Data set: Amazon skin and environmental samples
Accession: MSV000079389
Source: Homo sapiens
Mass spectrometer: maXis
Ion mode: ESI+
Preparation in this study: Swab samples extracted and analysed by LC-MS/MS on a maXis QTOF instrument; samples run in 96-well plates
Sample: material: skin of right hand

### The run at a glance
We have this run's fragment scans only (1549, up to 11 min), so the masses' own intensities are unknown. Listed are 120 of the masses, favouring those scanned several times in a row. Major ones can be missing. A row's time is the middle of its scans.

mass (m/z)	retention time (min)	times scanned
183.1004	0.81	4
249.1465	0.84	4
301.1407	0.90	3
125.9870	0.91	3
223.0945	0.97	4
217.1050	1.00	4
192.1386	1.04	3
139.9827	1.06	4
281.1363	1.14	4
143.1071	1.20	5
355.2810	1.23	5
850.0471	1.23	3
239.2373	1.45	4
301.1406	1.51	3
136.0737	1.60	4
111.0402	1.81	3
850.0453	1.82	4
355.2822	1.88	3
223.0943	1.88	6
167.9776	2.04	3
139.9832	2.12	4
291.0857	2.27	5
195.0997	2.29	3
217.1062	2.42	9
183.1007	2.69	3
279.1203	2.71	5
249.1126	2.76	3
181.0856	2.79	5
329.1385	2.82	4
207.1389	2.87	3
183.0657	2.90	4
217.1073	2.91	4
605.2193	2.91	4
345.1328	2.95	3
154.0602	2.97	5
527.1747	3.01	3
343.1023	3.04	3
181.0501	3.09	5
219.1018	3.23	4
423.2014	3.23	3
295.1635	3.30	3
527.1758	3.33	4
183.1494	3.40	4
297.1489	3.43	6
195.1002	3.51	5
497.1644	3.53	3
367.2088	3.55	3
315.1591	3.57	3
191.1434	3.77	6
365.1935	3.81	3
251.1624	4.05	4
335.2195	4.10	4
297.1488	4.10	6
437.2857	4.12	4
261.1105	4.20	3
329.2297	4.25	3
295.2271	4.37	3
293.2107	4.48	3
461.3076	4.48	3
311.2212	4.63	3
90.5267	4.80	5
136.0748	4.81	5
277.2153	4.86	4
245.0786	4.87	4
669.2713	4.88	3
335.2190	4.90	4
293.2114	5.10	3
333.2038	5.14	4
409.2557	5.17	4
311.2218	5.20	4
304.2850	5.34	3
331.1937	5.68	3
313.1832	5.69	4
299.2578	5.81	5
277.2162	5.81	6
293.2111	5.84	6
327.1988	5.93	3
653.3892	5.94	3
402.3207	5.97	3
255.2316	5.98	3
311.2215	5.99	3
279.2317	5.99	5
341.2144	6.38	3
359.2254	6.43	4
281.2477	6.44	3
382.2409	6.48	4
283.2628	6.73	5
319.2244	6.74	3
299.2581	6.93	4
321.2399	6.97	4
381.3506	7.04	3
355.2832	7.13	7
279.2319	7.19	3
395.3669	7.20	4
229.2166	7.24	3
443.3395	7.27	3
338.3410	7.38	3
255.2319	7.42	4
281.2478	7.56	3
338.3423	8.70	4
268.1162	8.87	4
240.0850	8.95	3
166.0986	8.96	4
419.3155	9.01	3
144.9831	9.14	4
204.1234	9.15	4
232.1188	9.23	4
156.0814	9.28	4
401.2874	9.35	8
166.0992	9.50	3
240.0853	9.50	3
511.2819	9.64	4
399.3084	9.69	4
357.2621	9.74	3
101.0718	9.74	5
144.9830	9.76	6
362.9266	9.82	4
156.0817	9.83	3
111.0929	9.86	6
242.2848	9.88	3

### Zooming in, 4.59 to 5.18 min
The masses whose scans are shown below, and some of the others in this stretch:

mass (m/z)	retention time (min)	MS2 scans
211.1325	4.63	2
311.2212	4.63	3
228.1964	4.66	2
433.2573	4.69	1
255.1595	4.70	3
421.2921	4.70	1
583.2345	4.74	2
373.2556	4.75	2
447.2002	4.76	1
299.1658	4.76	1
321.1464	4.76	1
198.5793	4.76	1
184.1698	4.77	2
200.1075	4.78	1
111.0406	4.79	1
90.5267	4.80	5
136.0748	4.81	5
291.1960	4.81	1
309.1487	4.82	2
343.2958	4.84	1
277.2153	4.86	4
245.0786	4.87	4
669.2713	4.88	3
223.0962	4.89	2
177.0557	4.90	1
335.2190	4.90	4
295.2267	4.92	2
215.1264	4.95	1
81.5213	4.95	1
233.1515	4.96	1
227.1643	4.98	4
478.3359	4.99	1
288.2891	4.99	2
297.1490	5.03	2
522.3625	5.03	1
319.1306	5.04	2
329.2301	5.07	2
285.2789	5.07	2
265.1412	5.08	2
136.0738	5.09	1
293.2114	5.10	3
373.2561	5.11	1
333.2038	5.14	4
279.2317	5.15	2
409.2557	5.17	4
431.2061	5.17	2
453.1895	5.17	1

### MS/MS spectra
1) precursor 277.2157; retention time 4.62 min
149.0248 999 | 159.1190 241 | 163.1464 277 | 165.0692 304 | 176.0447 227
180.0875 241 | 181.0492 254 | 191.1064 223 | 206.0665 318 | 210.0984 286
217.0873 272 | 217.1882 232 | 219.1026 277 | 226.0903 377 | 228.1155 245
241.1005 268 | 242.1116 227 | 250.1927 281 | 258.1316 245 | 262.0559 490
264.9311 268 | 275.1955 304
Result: Tentative composition C18H29O2+. This scan alone may not settle the call. Much of the strong signal is not assigned to this ion.

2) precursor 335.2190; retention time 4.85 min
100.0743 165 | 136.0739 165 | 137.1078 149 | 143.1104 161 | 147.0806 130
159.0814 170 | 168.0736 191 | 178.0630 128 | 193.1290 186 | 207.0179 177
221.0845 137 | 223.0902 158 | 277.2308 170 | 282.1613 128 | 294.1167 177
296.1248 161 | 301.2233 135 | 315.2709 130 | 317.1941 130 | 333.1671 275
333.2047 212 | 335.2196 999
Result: Tentative composition C18H32NaO4+. This ion alone may not settle the call. Much of the strong signal is not assigned to this ion.

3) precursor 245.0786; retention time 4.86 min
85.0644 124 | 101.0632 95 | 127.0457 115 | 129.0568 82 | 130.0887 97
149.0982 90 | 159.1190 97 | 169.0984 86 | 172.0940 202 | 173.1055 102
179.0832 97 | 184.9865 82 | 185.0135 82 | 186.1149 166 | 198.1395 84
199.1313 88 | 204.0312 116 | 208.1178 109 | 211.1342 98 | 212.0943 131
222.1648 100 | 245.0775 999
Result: Tentative composition C12H14NaO4+.

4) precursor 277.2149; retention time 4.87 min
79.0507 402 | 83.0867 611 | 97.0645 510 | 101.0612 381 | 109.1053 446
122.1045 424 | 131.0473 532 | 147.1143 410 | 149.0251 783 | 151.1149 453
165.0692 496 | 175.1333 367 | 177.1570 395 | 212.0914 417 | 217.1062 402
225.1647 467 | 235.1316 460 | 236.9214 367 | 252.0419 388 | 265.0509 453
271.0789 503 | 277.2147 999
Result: Tentative composition C18H29O2+. This scan alone may not settle the call. Much of the strong signal is not assigned to this ion.

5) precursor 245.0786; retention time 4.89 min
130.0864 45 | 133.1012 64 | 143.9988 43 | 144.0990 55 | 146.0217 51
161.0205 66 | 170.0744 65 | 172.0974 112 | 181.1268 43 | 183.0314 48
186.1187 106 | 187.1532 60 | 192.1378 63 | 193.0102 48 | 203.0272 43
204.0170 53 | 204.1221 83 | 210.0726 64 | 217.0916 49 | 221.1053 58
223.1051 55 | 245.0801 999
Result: Tentative composition C12H14NaO4+. This scan alone may not settle the call.

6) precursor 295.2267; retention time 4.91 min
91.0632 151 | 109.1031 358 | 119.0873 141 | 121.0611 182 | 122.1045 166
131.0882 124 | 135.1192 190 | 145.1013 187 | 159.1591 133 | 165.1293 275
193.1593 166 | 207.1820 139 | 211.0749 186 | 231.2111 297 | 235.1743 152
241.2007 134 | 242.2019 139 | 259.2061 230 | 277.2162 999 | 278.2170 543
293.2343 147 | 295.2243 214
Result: Ion formula C18H31O3+; adduct and structure open. Much of the strong signal is not assigned to this ion.

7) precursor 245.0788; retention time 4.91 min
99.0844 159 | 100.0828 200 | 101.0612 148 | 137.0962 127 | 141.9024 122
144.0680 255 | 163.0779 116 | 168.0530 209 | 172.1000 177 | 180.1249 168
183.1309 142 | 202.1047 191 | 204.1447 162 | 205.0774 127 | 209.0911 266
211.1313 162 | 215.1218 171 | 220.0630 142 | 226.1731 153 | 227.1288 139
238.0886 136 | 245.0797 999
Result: Tentative composition C12H14NaO4+. This scan alone may not settle the call. Much of the strong signal is not assigned to this ion.

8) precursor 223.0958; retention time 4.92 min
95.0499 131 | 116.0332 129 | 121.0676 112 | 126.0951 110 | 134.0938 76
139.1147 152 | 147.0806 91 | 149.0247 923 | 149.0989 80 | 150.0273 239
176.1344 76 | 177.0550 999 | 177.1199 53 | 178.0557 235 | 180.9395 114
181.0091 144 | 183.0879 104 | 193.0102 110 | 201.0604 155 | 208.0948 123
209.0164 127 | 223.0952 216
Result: Tentative composition C12H15O4+.

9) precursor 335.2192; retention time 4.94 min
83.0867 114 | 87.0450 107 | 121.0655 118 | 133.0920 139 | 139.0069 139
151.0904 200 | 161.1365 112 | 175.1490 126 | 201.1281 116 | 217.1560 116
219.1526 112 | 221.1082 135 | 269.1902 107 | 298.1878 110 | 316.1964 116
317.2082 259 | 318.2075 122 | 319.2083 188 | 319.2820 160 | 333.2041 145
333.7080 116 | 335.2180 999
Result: Tentative composition C18H32NaO4+. This scan alone may not settle the call.

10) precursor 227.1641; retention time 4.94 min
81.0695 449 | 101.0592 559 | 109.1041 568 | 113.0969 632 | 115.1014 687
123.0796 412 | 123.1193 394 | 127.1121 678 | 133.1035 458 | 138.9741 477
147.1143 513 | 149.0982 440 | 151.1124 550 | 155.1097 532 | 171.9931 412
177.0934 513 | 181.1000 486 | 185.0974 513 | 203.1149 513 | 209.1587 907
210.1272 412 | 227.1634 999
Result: Tentative composition C13H23O3+. Much of the strong signal is not assigned to this ion.

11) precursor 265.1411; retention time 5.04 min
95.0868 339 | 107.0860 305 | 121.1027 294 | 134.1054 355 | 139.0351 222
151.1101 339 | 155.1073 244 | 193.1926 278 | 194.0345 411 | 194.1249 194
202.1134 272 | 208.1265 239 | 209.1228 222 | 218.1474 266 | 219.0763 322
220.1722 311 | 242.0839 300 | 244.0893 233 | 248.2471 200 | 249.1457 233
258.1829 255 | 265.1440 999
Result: Small ions: 155.1073 C9H15O2+, 107.0860 C8H11+. No formula scored well. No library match.

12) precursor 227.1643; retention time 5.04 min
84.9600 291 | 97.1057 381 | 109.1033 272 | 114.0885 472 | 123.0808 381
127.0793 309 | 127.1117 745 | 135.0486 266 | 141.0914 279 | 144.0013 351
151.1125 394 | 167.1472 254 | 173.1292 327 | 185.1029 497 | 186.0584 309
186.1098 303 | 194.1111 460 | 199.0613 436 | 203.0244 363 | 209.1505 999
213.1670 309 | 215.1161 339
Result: Ion formula C13H23O3+; adduct and structure open. Much of the strong signal is not assigned to this ion.

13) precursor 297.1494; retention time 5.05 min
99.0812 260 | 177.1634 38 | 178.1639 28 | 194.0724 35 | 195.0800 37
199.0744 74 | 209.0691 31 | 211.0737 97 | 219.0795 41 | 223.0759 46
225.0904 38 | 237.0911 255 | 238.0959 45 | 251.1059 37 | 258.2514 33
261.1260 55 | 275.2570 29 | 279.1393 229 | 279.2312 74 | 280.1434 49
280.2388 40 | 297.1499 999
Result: Ion formula C19H21O3+; adduct and structure open.
Assigned peaks:
- 279.1393: C19H19O2+ (loss of H2O)
- 261.1260: C19H17O+ (loss of 2 H2O)
- 251.1059: C17H15O2+ (loss of C2H6O)
- 237.0911: C16H13O2+ (loss of C3H8O)
- 225.0904: C15H13O2+ (loss of C4H8O)
- 223.0759: C15H11O2+ (loss of C4H10O)
- 219.0795: C16H11O+
- 199.0744: C13H11O2+ (loss of C6H10O)
- 195.0800: C14H11O+ (loss of C5H10O2)
- 194.0724: C14H10O+•
- 99.0812: C6H11O+ (loss of C13H10O2)

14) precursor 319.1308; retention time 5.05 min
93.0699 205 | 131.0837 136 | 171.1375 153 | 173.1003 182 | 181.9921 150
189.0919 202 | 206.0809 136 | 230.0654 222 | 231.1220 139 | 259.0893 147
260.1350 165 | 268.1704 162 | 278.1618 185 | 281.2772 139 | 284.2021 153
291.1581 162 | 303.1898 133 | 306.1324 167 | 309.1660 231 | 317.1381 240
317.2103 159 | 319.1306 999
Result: Ion formula C19H20NaO3+; adduct and structure open. This ion alone may not settle the call. Much of the strong signal is not assigned to this ion.

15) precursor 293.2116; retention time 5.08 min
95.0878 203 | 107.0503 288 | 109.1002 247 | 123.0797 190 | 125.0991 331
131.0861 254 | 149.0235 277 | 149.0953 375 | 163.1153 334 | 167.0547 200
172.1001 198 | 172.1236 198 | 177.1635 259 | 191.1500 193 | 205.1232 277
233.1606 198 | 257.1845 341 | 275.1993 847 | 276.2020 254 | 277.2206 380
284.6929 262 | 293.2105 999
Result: Ion formula C18H29O3+; adduct and structure open. Much of the strong signal is not assigned to this ion.

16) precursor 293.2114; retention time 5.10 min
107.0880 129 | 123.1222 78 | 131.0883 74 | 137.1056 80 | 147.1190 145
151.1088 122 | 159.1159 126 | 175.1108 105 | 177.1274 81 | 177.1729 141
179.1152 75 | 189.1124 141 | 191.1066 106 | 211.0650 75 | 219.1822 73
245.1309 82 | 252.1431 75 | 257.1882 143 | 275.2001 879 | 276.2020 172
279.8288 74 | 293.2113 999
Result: Ion formula C18H29O3+; adduct and structure open.
Assigned peaks:
- 293.2113: precursor
- 275.2001: C18H27O2+ (loss of H2O)
- 191.1066: C12H15O2+ (loss of C6H14O)
- 177.1274: C12H17O+ (loss of C6H12O2)
- 175.1108: C12H15O+ (loss of C6H14O2)
- 159.1159: C12H15+ (loss of C6H14O3)

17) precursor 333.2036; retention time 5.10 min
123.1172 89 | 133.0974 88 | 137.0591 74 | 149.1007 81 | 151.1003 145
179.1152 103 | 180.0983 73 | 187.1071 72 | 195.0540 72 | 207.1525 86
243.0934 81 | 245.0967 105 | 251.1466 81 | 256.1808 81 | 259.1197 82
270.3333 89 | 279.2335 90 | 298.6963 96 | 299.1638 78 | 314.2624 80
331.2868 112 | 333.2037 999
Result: Tentative composition C18H30NaO4+. This ion alone may not settle the call.

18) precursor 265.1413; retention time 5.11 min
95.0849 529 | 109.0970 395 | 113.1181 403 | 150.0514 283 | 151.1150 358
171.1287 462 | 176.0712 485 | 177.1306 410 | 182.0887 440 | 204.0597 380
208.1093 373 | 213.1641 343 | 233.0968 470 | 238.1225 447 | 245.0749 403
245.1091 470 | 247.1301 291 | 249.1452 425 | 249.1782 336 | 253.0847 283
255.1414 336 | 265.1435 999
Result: Mass differences fit H2O to 247.1301. Small ions: 95.0849 C7H11+. No formula scored well. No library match.

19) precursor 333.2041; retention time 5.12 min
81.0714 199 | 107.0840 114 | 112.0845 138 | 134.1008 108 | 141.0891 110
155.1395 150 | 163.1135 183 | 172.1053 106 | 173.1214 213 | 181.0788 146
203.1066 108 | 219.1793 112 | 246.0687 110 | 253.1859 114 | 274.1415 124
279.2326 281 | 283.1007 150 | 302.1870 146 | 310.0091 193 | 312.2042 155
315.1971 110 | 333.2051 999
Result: Tentative composition C20H29O4+. This scan alone may not settle the call. Much of the strong signal is not assigned to this ion.

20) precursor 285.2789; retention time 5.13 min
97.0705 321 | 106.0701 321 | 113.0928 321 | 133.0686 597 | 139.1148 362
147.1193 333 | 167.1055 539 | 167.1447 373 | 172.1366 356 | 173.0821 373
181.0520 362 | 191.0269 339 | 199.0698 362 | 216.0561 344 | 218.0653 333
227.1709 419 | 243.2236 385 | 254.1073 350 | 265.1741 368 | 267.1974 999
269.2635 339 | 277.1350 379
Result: Tentative composition C18H37O2+. Much of the strong signal is not assigned to this ion.

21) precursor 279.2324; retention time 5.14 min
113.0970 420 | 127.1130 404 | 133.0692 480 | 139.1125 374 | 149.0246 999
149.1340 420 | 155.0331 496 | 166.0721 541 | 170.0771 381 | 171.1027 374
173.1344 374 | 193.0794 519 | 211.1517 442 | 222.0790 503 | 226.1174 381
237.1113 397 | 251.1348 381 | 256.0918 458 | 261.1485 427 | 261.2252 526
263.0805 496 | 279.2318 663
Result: Tentative composition C18H31O2+. Much of the strong signal is not assigned to this ion.

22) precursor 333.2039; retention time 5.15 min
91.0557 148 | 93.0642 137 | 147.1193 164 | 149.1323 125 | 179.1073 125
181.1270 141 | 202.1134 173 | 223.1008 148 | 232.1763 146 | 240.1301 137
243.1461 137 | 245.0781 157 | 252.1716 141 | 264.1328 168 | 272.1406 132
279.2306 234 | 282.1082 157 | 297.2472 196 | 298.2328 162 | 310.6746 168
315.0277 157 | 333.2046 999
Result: Tentative composition C20H29O4+. This scan alone may not settle the call. Much of the strong signal is not assigned to this ion.

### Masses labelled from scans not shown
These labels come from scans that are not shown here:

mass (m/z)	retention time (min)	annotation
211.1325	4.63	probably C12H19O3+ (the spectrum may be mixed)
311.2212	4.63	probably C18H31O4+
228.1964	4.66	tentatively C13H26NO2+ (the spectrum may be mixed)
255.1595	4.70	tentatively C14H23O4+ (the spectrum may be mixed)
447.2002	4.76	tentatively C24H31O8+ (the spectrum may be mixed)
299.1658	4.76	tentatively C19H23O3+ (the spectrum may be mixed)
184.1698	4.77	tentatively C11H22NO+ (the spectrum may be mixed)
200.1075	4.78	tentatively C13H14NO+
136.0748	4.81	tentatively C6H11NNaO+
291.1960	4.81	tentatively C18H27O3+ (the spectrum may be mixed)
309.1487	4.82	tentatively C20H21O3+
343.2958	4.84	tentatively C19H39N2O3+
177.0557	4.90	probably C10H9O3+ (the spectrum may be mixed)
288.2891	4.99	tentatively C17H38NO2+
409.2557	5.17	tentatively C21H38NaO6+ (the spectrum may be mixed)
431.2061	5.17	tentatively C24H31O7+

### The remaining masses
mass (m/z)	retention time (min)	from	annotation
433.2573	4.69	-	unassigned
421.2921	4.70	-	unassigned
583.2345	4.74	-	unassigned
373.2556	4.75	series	likely an ethoxylated polymer, in a series with steps of C2H4O
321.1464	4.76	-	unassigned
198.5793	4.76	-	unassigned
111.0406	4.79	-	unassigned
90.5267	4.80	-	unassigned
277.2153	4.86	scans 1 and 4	tentatively C18H29O2+ (the spectrum may be mixed)
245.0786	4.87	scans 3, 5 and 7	tentatively C12H14NaO4+
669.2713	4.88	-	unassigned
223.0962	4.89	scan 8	tentatively C12H15O4+
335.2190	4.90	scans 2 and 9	tentatively C18H32NaO4+ (the spectrum may be mixed)
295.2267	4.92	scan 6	probably C18H31O3+ (the spectrum may be mixed)
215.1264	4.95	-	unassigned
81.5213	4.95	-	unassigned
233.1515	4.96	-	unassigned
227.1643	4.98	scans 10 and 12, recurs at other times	tentatively C13H23O3+ (the spectrum may be mixed) (perhaps background, or a peak's tail)
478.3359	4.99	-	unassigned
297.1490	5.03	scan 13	C19H21O3+
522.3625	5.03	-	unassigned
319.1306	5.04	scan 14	probably C19H20NaO3+ (the spectrum may be mixed)
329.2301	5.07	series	likely an ethoxylated polymer, in a series with steps of C2H4O
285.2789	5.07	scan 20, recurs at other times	tentatively C18H37O2+ (the spectrum may be mixed) (perhaps background, or a peak's tail)
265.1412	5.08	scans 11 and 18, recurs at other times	unassigned (perhaps background, or a peak's tail)
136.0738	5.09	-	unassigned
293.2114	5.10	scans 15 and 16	probably C18H29O3+ (the spectrum may be mixed)
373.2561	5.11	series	likely an ethoxylated polymer, in a series with steps of C2H4O
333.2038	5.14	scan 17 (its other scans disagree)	tentatively C18H30NaO4+
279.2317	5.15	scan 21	tentatively C18H31O2+ (the spectrum may be mixed)
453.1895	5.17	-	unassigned